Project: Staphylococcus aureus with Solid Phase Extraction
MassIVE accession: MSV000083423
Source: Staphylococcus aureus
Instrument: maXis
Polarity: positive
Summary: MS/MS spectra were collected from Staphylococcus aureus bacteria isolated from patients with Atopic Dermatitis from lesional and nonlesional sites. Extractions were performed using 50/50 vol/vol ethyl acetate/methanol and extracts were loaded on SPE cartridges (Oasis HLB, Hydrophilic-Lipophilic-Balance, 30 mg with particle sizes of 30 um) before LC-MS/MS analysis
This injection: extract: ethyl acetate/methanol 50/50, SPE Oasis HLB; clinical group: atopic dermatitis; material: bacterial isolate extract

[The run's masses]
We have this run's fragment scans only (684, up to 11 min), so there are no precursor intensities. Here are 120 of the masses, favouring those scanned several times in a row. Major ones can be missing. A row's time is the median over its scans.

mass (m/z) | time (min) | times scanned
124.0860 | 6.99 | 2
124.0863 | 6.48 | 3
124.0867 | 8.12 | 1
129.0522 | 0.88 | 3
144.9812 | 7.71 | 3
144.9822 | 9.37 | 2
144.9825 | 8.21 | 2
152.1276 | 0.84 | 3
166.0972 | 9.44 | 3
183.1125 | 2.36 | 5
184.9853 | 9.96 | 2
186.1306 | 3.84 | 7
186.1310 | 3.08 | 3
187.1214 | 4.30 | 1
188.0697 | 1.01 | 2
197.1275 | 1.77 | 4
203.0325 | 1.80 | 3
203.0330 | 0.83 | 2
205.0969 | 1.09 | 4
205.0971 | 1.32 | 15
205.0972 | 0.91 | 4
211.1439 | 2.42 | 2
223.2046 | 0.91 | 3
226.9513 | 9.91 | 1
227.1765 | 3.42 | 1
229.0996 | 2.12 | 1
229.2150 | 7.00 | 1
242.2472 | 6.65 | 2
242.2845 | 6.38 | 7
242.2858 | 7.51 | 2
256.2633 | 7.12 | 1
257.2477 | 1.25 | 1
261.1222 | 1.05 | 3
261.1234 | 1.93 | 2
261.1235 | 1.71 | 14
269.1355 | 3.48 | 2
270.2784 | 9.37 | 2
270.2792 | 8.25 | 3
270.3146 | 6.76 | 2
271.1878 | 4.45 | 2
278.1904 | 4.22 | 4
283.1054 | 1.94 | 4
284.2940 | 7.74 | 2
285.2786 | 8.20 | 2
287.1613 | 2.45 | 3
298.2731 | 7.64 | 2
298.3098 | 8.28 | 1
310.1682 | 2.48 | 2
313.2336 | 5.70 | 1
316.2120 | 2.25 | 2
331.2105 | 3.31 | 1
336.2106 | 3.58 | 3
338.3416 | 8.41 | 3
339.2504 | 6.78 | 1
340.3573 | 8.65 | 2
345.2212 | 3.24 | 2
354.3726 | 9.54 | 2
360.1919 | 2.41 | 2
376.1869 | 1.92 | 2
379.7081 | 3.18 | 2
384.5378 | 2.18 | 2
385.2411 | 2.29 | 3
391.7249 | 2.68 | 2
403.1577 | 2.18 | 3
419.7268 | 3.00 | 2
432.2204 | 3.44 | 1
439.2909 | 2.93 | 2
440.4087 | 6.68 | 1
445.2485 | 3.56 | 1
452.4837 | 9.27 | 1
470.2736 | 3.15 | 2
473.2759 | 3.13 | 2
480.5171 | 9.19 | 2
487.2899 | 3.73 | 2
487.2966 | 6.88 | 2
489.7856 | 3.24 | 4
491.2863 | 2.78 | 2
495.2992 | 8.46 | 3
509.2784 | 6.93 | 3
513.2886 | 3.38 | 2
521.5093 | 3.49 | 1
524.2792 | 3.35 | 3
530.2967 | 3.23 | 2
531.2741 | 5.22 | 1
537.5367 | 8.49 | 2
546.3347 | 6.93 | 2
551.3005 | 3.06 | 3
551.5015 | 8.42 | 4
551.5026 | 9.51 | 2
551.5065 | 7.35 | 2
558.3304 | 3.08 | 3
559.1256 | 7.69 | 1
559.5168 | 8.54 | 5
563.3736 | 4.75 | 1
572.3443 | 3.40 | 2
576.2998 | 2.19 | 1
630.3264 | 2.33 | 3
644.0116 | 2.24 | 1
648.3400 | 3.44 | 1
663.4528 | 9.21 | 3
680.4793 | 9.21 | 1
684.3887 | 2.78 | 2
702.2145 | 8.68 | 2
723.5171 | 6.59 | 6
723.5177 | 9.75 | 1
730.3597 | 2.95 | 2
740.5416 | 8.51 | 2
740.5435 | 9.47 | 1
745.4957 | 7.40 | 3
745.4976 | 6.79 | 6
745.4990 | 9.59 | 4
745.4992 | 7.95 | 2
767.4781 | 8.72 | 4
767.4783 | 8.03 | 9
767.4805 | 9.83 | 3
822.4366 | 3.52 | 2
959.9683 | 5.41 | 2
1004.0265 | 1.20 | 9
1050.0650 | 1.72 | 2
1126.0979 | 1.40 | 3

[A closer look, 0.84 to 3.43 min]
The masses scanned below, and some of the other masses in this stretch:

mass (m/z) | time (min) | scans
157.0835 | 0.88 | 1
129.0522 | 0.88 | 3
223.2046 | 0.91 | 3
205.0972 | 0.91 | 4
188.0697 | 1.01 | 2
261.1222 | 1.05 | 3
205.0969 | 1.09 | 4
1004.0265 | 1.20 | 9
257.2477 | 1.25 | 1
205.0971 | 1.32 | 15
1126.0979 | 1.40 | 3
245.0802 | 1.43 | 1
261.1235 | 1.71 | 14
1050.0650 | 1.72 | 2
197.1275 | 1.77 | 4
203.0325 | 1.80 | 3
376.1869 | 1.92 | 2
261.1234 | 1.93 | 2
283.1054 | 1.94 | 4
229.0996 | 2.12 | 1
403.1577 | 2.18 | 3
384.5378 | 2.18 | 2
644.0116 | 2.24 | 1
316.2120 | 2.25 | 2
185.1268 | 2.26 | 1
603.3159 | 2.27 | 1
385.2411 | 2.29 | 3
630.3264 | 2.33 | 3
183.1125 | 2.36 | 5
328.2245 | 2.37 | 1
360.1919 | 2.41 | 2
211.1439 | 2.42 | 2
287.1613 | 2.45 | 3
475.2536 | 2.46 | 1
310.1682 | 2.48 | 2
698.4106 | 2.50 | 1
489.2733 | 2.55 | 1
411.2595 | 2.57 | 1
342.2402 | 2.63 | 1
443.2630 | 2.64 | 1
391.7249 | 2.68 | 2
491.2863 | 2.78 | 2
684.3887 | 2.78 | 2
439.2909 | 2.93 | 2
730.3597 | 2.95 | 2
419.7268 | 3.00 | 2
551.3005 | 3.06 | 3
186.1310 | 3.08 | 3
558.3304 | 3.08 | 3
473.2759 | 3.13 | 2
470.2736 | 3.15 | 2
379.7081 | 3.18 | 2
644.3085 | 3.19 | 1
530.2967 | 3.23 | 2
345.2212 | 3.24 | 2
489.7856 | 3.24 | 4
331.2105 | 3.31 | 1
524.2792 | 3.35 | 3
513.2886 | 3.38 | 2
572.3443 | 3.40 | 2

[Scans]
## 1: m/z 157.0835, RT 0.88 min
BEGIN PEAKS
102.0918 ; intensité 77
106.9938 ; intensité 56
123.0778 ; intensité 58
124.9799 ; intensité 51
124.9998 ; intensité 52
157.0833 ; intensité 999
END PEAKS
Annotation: Tentative composition C6H14NaO3+. This ion alone may not settle the call.

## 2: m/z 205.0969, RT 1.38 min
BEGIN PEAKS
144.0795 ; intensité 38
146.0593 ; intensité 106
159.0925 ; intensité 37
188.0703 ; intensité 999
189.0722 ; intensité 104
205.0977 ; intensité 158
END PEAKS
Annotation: The ion is C11H13N2O2+. (p = 1.00).
Annotated peaks:
  205.0977 C11H13N2O2+ (precursor)
  188.0703 C11H10NO2+ loss of NH3
  146.0593 C9H8NO+ loss of C2H5NO

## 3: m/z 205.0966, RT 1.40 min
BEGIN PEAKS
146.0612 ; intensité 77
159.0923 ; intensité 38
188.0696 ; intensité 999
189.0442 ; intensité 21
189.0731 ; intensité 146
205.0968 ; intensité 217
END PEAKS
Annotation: The ion is C11H13N2O2+. (p = 1.00).
Annotated peaks:
  205.0968 C11H13N2O2+ (precursor)
  188.0696 C11H10NO2+ loss of NH3
  146.0612 C9H8NO+ loss of C2H5NO

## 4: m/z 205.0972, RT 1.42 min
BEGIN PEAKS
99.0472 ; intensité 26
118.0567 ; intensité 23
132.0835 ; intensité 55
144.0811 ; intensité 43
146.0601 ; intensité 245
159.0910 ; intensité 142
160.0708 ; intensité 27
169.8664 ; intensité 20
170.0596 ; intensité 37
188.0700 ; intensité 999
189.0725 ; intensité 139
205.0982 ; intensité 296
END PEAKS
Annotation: [M+H]+ of Tryptophan (C11H12N2O2); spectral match. NC(Cc1c[nH]c2ccccc12)C(=O)O Ambiguous: O=C(O)CNCc1c[nH]c2ccccc12 fits too.
Annotated peaks:
  205.0982 C11H13N2O2+ (precursor)
  188.0700 C11H10NO2+ loss of NH3
  170.0596 C11H8NO+ loss of H2O + NH3
  159.0910 C10H11N2+ loss of CH2O2
  146.0601 C9H8NO+ loss of C2H5NO
  144.0811 C10H10N+ loss of CH3NO2

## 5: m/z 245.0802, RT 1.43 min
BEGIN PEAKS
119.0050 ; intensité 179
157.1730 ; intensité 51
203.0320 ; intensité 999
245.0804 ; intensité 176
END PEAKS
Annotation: Tentative composition C14H13O4+. (p = 0.52).
Annotated peaks:
  245.0804 C14H13O4+ (precursor)
  203.0320 C11H7O4+ loss of C3H6

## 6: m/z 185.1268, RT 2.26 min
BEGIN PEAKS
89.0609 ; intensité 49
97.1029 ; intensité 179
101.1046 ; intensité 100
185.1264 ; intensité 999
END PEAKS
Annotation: Tentative composition C9H17N2O2+.

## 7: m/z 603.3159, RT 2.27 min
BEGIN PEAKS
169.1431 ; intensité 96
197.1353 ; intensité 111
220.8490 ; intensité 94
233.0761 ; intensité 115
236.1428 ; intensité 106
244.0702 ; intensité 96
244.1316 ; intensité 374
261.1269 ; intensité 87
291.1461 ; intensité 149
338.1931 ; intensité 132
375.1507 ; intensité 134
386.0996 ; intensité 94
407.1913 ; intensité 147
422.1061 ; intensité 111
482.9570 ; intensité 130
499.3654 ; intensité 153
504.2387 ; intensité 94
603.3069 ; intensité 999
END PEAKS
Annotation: C29H43N6O8+; most likely C29H42N6O8 as [M+H]+. No structure assigned. This scan alone may not settle the call. (p = 0.70).
Chance of each structure for C29H42N6O8 [M+H]+:
  CC(C)C(N)C(=O)N1CCCC1C(=O)NC(Cc1ccc(O)cc1)C(=O)N1CCCC1C(=O)NC(CCC(N)=O)C(=O)O: 0.29
  something else: 0.71
Annotated peaks:
  603.3069 C29H43N6O8+ (precursor)
  504.2387 C24H34N5O7+ loss of C5H9NO
  386.0996 C18H16N3O7+
  244.1316 C15H18NO2+
  244.0702 C12H10N3O3+
  236.1428 C17H18N+
  169.1431 C8H17N4+

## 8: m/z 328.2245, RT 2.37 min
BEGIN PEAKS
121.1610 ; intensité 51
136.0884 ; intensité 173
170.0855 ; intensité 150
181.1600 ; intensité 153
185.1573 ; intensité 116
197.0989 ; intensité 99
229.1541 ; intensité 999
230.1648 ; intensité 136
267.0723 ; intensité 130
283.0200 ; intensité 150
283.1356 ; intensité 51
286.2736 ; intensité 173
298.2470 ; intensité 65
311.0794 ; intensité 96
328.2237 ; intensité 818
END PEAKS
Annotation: C16H30N3O4+; most likely C16H29N3O4 as [M+H]+. No structure assigned. This scan alone may not settle the call. (p = 0.74).
Chance of each structure for C16H29N3O4 [M+H]+:
  Diprotin B, CC(C)CC(NC(=O)C1CCCN1C(=O)C(N)C(C)C)C(=O)O: 0.25
  CCC(C)C(NC(=O)C1CCCN1C(=O)C(N)C(C)C)C(=O)O: 0.14
  Val-Leu-Pro, CC(C)CC(NC(=O)C(N)C(C)C)C(=O)N1CCCC1C(=O)O: 0.03
  something else: 0.58
Annotated peaks:
  328.2237 C16H30N3O4+ (precursor)
  230.1648 C14H20N3+
  229.1541 C11H21N2O3+ loss of C5H9NO
  181.1600 C12H21O+

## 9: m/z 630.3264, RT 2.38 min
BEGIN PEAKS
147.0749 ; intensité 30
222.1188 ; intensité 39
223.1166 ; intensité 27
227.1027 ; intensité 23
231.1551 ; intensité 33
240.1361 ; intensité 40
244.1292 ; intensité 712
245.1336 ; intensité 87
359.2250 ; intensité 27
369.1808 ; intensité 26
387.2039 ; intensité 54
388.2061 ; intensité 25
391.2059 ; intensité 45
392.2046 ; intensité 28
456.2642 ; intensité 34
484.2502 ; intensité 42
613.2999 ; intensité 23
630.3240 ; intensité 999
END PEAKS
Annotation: C30H44N7O8+; most likely C30H43N7O8 as [M+H]+. No structure assigned. (p = 0.93).
Chance of each structure for C30H43N7O8 [M+H]+:
  NCCCCC(NC(=O)C1CCC(=O)N1)C(=O)NC(Cc1ccccc1)C(=O)N1CCCC1C(=O)NC(CCC(N)=O)C(=O)O (in silico): 0.22
  something else: 0.78
Annotated peaks:
  630.3240 C30H44N7O8+ (precursor)
  231.1551 C8H19N6O2+
  222.1188 C6H16N5O4+
  147.0749 C5H11N2O3+

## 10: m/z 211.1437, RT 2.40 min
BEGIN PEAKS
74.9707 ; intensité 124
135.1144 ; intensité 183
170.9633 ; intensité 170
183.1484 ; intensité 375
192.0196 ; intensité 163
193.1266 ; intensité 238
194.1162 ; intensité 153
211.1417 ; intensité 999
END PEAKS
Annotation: C11H19N2O2+; most likely C11H18N2O2 as [M+H]+. No structure assigned.

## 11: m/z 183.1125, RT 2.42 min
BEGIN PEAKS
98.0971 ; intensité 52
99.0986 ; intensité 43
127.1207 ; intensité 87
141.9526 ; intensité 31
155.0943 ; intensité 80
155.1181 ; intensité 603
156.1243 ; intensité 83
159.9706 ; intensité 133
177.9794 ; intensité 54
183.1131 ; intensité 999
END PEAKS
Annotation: C9H15N2O2+; most likely C9H14N2O2 as [M+H]+. No structure assigned. This scan alone may not settle the call. (p = 0.79).
Annotated peaks:
  183.1131 C9H15N2O2+ (precursor)
  155.1181 C8H15N2O+ loss of CO
  127.1207 C7H15N2+ loss of C2O2
  98.0971 C6H12N+ loss of C3H3NO2

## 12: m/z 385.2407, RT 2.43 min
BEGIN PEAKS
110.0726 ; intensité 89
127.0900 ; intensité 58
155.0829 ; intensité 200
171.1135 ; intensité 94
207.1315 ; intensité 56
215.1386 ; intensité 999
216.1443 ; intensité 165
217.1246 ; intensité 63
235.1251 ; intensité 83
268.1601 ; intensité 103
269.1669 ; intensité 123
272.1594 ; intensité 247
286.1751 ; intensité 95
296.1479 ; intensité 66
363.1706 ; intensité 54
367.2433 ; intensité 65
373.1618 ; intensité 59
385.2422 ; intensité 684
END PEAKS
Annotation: C18H33N4O5+; most likely C18H32N4O5 as [M+H]+. No structure assigned. This scan alone may not settle the call. (p = 0.92).
Chance of each structure for C18H32N4O5 [M+H]+:
  CCC(C)C(N)C(=O)NCC(=O)N1CCCC1C(=O)NC(C(=O)O)C(C)C (in silico): 0.06
  CC(C)CC(N)C(=O)NCC(=O)N1CCCC1C(=O)NC(C(=O)O)C(C)C (in silico): 0.06
  something else: 0.88
Annotated peaks:
  385.2422 C18H33N4O5+ (precursor)
  296.1479 C15H22NO5+ loss of C3H11N3
  286.1751 C13H24N3O4+ loss of C5H9NO
  272.1594 C12H22N3O4+
  269.1669 C17H21N2O+
  215.1386 C10H19N2O3+
  207.1315 C8H19N2O4+
  171.1135 C8H15N2O2+

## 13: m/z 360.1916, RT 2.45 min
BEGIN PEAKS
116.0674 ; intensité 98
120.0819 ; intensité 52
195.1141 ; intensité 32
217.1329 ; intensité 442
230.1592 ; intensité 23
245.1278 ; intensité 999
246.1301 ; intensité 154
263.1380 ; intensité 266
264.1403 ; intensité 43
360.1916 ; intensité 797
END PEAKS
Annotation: Likely Pro-Phe-Pro, O=C(NC(Cc1ccccc1)C(=O)N1CCCC1C(=O)O)C1CCCN1 or a close isomer (C19H25N3O4, [M+H]+). (p = 0.71).
Annotated peaks:
  360.1916 C19H26N3O4+ (precursor)
  263.1380 C14H19N2O3+ loss of C5H7NO
  245.1278 C14H17N2O2+
  217.1329 C13H17N2O+
  120.0819 C8H10N+

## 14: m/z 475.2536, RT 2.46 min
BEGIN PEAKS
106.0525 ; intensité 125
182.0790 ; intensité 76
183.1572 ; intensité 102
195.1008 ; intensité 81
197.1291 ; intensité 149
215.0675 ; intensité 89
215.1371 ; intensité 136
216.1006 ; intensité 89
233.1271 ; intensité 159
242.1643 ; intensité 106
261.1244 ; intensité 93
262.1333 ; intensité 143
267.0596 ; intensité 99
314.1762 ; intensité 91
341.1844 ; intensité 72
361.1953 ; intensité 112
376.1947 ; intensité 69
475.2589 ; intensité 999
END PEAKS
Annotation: C24H35N4O6+; most likely C24H34N4O6 as [M+H]+. No structure assigned. This scan alone may not settle the call. (p = 0.90).
Chance of each structure for C24H34N4O6 [M+H]+:
  CC(C)C(N)C(=O)N1CCCC1C(=O)NC(Cc1ccc(O)cc1)C(=O)N1CCCC1C(=O)O (in silico): 0.15
  something else: 0.85
Annotated peaks:
  475.2589 C24H35N4O6+ (precursor)
  267.0596 C11H11N2O6+
  242.1643 C15H20N3+
  233.1271 C13H17N2O2+
  216.1006 C13H14NO2+
  215.1371 C10H19N2O3+
  197.1291 C10H17N2O2+
  195.1008 C11H15O3+

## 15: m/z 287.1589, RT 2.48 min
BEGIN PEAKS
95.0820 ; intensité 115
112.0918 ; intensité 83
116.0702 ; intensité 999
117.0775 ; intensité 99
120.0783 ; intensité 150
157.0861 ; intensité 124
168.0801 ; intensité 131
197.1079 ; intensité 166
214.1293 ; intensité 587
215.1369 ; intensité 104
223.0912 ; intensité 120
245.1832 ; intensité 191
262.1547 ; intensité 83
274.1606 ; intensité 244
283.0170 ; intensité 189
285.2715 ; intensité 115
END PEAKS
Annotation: C13H23N2O5+; most likely C13H22N2O5 as [M+H]+. No structure assigned. This scan alone may not settle the call. (p = 0.73).
Annotated peaks:
  215.1369 C10H19N2O3+ loss of C3H4O2
  197.1079 C13H13N2+
  168.0801 C12H10N+
  157.0861 C8H13O3+
  116.0702 C5H10NO2+

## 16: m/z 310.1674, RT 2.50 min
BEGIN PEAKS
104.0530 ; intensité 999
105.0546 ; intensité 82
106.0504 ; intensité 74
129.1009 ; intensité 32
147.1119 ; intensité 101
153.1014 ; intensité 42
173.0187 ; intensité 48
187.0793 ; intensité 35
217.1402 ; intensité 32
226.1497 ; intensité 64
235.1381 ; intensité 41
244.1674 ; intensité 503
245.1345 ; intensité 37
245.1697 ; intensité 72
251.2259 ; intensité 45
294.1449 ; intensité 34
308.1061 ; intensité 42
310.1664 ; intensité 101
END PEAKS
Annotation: Candidate ion formulas, none certain: C13H28NO5S+ 0.08.

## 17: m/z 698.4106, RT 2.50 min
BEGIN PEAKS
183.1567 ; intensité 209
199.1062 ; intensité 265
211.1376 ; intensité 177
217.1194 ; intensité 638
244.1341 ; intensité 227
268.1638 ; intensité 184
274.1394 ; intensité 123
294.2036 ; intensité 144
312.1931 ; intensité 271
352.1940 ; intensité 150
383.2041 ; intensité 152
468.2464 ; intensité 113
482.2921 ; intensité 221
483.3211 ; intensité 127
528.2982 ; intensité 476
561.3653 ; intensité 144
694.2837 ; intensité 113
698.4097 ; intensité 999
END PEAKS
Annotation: C32H56N7O10+; most likely C32H55N7O10 as [M+H]+. No structure assigned. This scan alone may not settle the call. (p = 0.86).
Annotated peaks:
  698.4097 C32H56N7O10+ (precursor)
  468.2464 C21H34N5O7+
  268.1638 C13H22N3O3+
  199.1062 C9H15N2O3+

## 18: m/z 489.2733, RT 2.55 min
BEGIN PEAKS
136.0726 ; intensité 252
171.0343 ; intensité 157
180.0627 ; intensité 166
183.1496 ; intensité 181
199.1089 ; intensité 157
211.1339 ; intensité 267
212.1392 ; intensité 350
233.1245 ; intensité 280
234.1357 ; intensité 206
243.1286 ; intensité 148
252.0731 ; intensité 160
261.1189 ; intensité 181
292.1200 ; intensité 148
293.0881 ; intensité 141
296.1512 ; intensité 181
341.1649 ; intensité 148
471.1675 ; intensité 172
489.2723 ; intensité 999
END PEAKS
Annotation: C25H37N4O6+; most likely C25H36N4O6 as [M+H]+. No structure assigned. This scan alone may not settle the call. (p = 0.73).
Chance of each structure for C25H36N4O6 [M+H]+:
  CC(C)CC(N)C(=O)N1CCCC1C(=O)NC(Cc1ccc(O)cc1)C(=O)N1CCCC1C(=O)O: 0.24
  CCC(C)C(N)C(=O)N1CCCC1C(=O)NC(Cc1ccc(O)cc1)C(=O)N1CCCC1C(=O)O (in silico): 0.04
  something else: 0.72
Annotated peaks:
  489.2723 C25H37N4O6+ (precursor)
  341.1649 C23H21N2O+
  293.0881 C12H13N4O5+
  292.1200 C15H18NO5+
  261.1189 C9H17N4O5+
  243.1286 C6H19N4O6+
  233.1245 C8H17N4O4+
  212.1392 C10H18N3O2+
  211.1339 C12H19O3+
  183.1496 C10H19N2O+

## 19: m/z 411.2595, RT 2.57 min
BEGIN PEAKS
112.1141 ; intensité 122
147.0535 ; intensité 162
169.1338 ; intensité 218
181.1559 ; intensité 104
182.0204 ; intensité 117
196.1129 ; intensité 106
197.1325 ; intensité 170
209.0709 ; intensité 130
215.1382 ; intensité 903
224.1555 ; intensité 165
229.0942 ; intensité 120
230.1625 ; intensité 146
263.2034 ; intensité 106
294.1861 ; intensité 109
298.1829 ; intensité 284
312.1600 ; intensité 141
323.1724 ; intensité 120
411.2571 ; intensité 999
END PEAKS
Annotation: C20H35N4O5+; most likely C20H34N4O5 as [M+H]+. No structure assigned. This scan alone may not settle the call. (p = 0.80).
Annotated peaks:
  411.2571 C20H35N4O5+ (precursor)
  323.1724 C15H23N4O4+ loss of C5H12O
  230.1625 C14H20N3+
  215.1382 C10H19N2O3+
  209.0709 C13H9N2O+
  197.1325 C15H17+
  196.1129 C14H14N+
  169.1338 C9H17N2O+
  147.0535 C8H7N2O+

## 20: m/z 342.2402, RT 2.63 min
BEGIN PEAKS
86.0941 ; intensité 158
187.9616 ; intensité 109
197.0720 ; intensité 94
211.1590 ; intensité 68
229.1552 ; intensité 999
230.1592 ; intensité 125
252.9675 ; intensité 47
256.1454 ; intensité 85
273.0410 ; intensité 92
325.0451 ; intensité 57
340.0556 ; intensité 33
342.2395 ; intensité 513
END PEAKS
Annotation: C17H32N3O4+; most likely C17H31N3O4 as [M+H]+. No structure assigned. This scan alone may not settle the call. (p = 0.89).
Chance of each structure for C17H31N3O4 [M+H]+:
  diprotin A, CCC(C)C(N)C(=O)N1CCCC1C(=O)NC(C(=O)O)C(C)CC: 0.32
  Leu-Pro-Ile, CCC(C)C(NC(=O)C1CCCN1C(=O)C(N)CC(C)C)C(=O)O: 0.04
  Ile-Pro-Leu, CCC(C)C(N)C(=O)N1CCCC1C(=O)NC(CC(C)C)C(=O)O: 0.03
  something else: 0.61

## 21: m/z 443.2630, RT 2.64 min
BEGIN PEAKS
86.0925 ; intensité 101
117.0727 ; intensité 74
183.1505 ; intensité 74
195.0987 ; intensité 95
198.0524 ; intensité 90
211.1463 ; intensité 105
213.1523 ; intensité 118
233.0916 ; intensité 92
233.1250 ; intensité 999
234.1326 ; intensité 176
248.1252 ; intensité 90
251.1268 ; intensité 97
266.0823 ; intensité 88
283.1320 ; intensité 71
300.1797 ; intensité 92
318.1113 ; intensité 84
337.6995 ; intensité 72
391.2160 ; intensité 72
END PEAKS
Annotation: The ion is C22H36N4NaO4+. This scan alone may not settle the call. (p = 0.94).
Annotated peaks:
  183.1505 C10H19N2O+

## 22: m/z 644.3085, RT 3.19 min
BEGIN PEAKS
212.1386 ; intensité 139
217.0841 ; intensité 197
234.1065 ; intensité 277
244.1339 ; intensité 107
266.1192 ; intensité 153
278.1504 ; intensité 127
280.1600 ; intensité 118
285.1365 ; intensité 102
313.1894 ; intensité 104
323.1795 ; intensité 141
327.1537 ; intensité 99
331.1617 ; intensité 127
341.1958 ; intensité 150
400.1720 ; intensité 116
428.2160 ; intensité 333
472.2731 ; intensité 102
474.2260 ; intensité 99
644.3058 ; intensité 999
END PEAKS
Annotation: Unknown.

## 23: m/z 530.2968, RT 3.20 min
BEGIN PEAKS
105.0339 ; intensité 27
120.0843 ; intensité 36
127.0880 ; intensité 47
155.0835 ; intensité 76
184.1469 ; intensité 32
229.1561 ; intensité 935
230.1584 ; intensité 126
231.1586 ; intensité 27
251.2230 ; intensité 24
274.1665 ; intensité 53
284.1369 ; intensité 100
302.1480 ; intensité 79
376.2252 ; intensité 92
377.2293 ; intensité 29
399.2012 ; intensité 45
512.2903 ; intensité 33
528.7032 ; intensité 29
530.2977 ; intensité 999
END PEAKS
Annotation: C27H40N5O6+; most likely C27H39N5O6 as [M+H]+. No structure assigned. (p = 0.94).
Chance of each structure for C27H39N5O6 [M+H]+:
  CCC(C)C(NC(=O)C1CCCN1C(=O)C(Cc1ccccc1)NC(=O)C1CCCN1C(=O)CN)C(=O)O: 0.45
  CC(C)CC(NC(=O)C1CCCN1C(=O)C(Cc1ccccc1)NC(=O)C1CCCN1C(=O)CN)C(=O)O: 0.14
  something else: 0.41
Annotated peaks:
  530.2977 C27H40N5O6+ (precursor)
  155.0835 C12H11+

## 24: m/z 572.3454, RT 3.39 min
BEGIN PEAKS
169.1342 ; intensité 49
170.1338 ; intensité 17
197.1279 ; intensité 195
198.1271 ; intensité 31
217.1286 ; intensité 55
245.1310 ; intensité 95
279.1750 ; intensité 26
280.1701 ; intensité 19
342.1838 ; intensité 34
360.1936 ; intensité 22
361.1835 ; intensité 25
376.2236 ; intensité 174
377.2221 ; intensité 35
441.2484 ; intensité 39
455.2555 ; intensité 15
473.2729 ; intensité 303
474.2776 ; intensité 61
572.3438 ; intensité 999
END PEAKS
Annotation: C30H46N5O6+; most likely C30H45N5O6 as [M+H]+. No structure assigned. (p = 0.97).
Chance of each structure for C30H45N5O6 [M+H]+:
  CC(C)CC(NC(=O)C(Cc1ccccc1)NC(=O)C1CCCN1C(=O)C1CCCN1C(=O)C(N)C(C)C)C(=O)O: 0.45
  CCC(C)C(NC(=O)C(Cc1ccccc1)NC(=O)C1CCCN1C(=O)C1CCCN1C(=O)C(N)C(C)C)C(=O)O (in silico): 0.04
  something else: 0.51
Annotated peaks:
  572.3438 C30H46N5O6+ (precursor)
  473.2729 C25H37N4O5+ loss of C5H9NO
  361.1835 C18H25N4O4+
  360.1936 C19H26N3O4+
  342.1838 C19H24N3O3+
  280.1701 C19H22NO+
  279.1750 C20H23O+
  245.1310 C19H17+
  217.1286 C8H17N4O3+
  198.1271 C14H16N+
  197.1279 C10H17N2O2+
  169.1342 C9H17N2O+

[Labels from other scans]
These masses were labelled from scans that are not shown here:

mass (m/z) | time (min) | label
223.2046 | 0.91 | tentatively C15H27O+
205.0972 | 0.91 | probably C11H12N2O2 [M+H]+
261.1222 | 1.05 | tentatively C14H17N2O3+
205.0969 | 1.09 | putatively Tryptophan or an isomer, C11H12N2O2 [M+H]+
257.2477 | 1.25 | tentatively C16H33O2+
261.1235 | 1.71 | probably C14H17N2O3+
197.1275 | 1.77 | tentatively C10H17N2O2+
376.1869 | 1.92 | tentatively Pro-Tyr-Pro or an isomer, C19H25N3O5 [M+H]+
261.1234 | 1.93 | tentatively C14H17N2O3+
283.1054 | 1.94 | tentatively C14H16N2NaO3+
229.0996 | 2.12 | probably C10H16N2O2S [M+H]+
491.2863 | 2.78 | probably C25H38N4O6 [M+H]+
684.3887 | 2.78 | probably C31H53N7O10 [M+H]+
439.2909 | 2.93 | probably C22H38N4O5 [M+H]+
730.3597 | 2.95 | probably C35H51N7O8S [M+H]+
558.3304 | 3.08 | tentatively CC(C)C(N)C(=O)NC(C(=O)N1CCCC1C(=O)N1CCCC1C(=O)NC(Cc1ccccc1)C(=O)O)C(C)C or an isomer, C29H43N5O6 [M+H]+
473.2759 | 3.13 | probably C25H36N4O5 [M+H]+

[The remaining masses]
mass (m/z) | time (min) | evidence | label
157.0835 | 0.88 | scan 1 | tentatively C6H14NaO3+
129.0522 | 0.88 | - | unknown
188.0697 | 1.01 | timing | probably [M+H-NH3]+ of the molecule that gives 205.0969 (putatively Tryptophan or an isomer)
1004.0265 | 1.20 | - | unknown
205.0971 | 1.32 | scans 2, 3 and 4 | putatively Tryptophan or an isomer, C11H12N2O2 [M+H]+
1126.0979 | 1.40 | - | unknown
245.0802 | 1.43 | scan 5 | tentatively C14H13O4+
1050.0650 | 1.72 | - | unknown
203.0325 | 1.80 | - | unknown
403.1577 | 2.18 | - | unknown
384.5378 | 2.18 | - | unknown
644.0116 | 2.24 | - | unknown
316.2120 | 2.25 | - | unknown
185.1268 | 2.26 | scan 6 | tentatively C9H17N2O2+
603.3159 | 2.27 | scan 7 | probably C29H42N6O8 [M+H]+
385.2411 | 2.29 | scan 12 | probably C18H32N4O5 [M+H]+
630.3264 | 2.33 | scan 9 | probably C30H43N7O8 [M+H]+
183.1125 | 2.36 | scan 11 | probably C9H14N2O2 [M+H]+
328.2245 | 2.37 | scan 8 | probably C16H29N3O4 [M+H]+
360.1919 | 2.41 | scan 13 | likely Pro-Phe-Pro or an isomer, C19H25N3O4 [M+H]+
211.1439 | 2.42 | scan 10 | probably C11H18N2O2 [M+H]+
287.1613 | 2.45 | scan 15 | probably C13H22N2O5 [M+H]+
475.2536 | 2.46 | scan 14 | probably C24H34N4O6 [M+H]+
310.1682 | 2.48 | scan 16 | unknown
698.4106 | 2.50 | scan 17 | probably C32H55N7O10 [M+H]+
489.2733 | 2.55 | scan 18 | probably C25H36N4O6 [M+H]+
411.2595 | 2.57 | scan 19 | probably C20H34N4O5 [M+H]+
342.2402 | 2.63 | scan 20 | probably C17H31N3O4 [M+H]+
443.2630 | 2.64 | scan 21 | probably C22H36N4NaO4+
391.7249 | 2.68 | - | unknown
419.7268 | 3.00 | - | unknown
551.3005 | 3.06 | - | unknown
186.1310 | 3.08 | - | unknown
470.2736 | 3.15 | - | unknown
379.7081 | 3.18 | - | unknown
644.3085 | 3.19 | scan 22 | unknown
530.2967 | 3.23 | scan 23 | probably C27H39N5O6 [M+H]+
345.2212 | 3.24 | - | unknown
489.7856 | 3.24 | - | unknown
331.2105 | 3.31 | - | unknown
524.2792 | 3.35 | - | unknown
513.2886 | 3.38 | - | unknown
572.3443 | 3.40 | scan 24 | probably C30H45N5O6 [M+H]+

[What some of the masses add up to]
- At 1.09 min, 2 masses probably come from one molecule, putatively Tryptophan or an isomer (C11H12N2O2): 205.0969 [M+H]+ and 188.0697 [M+H-NH3]+.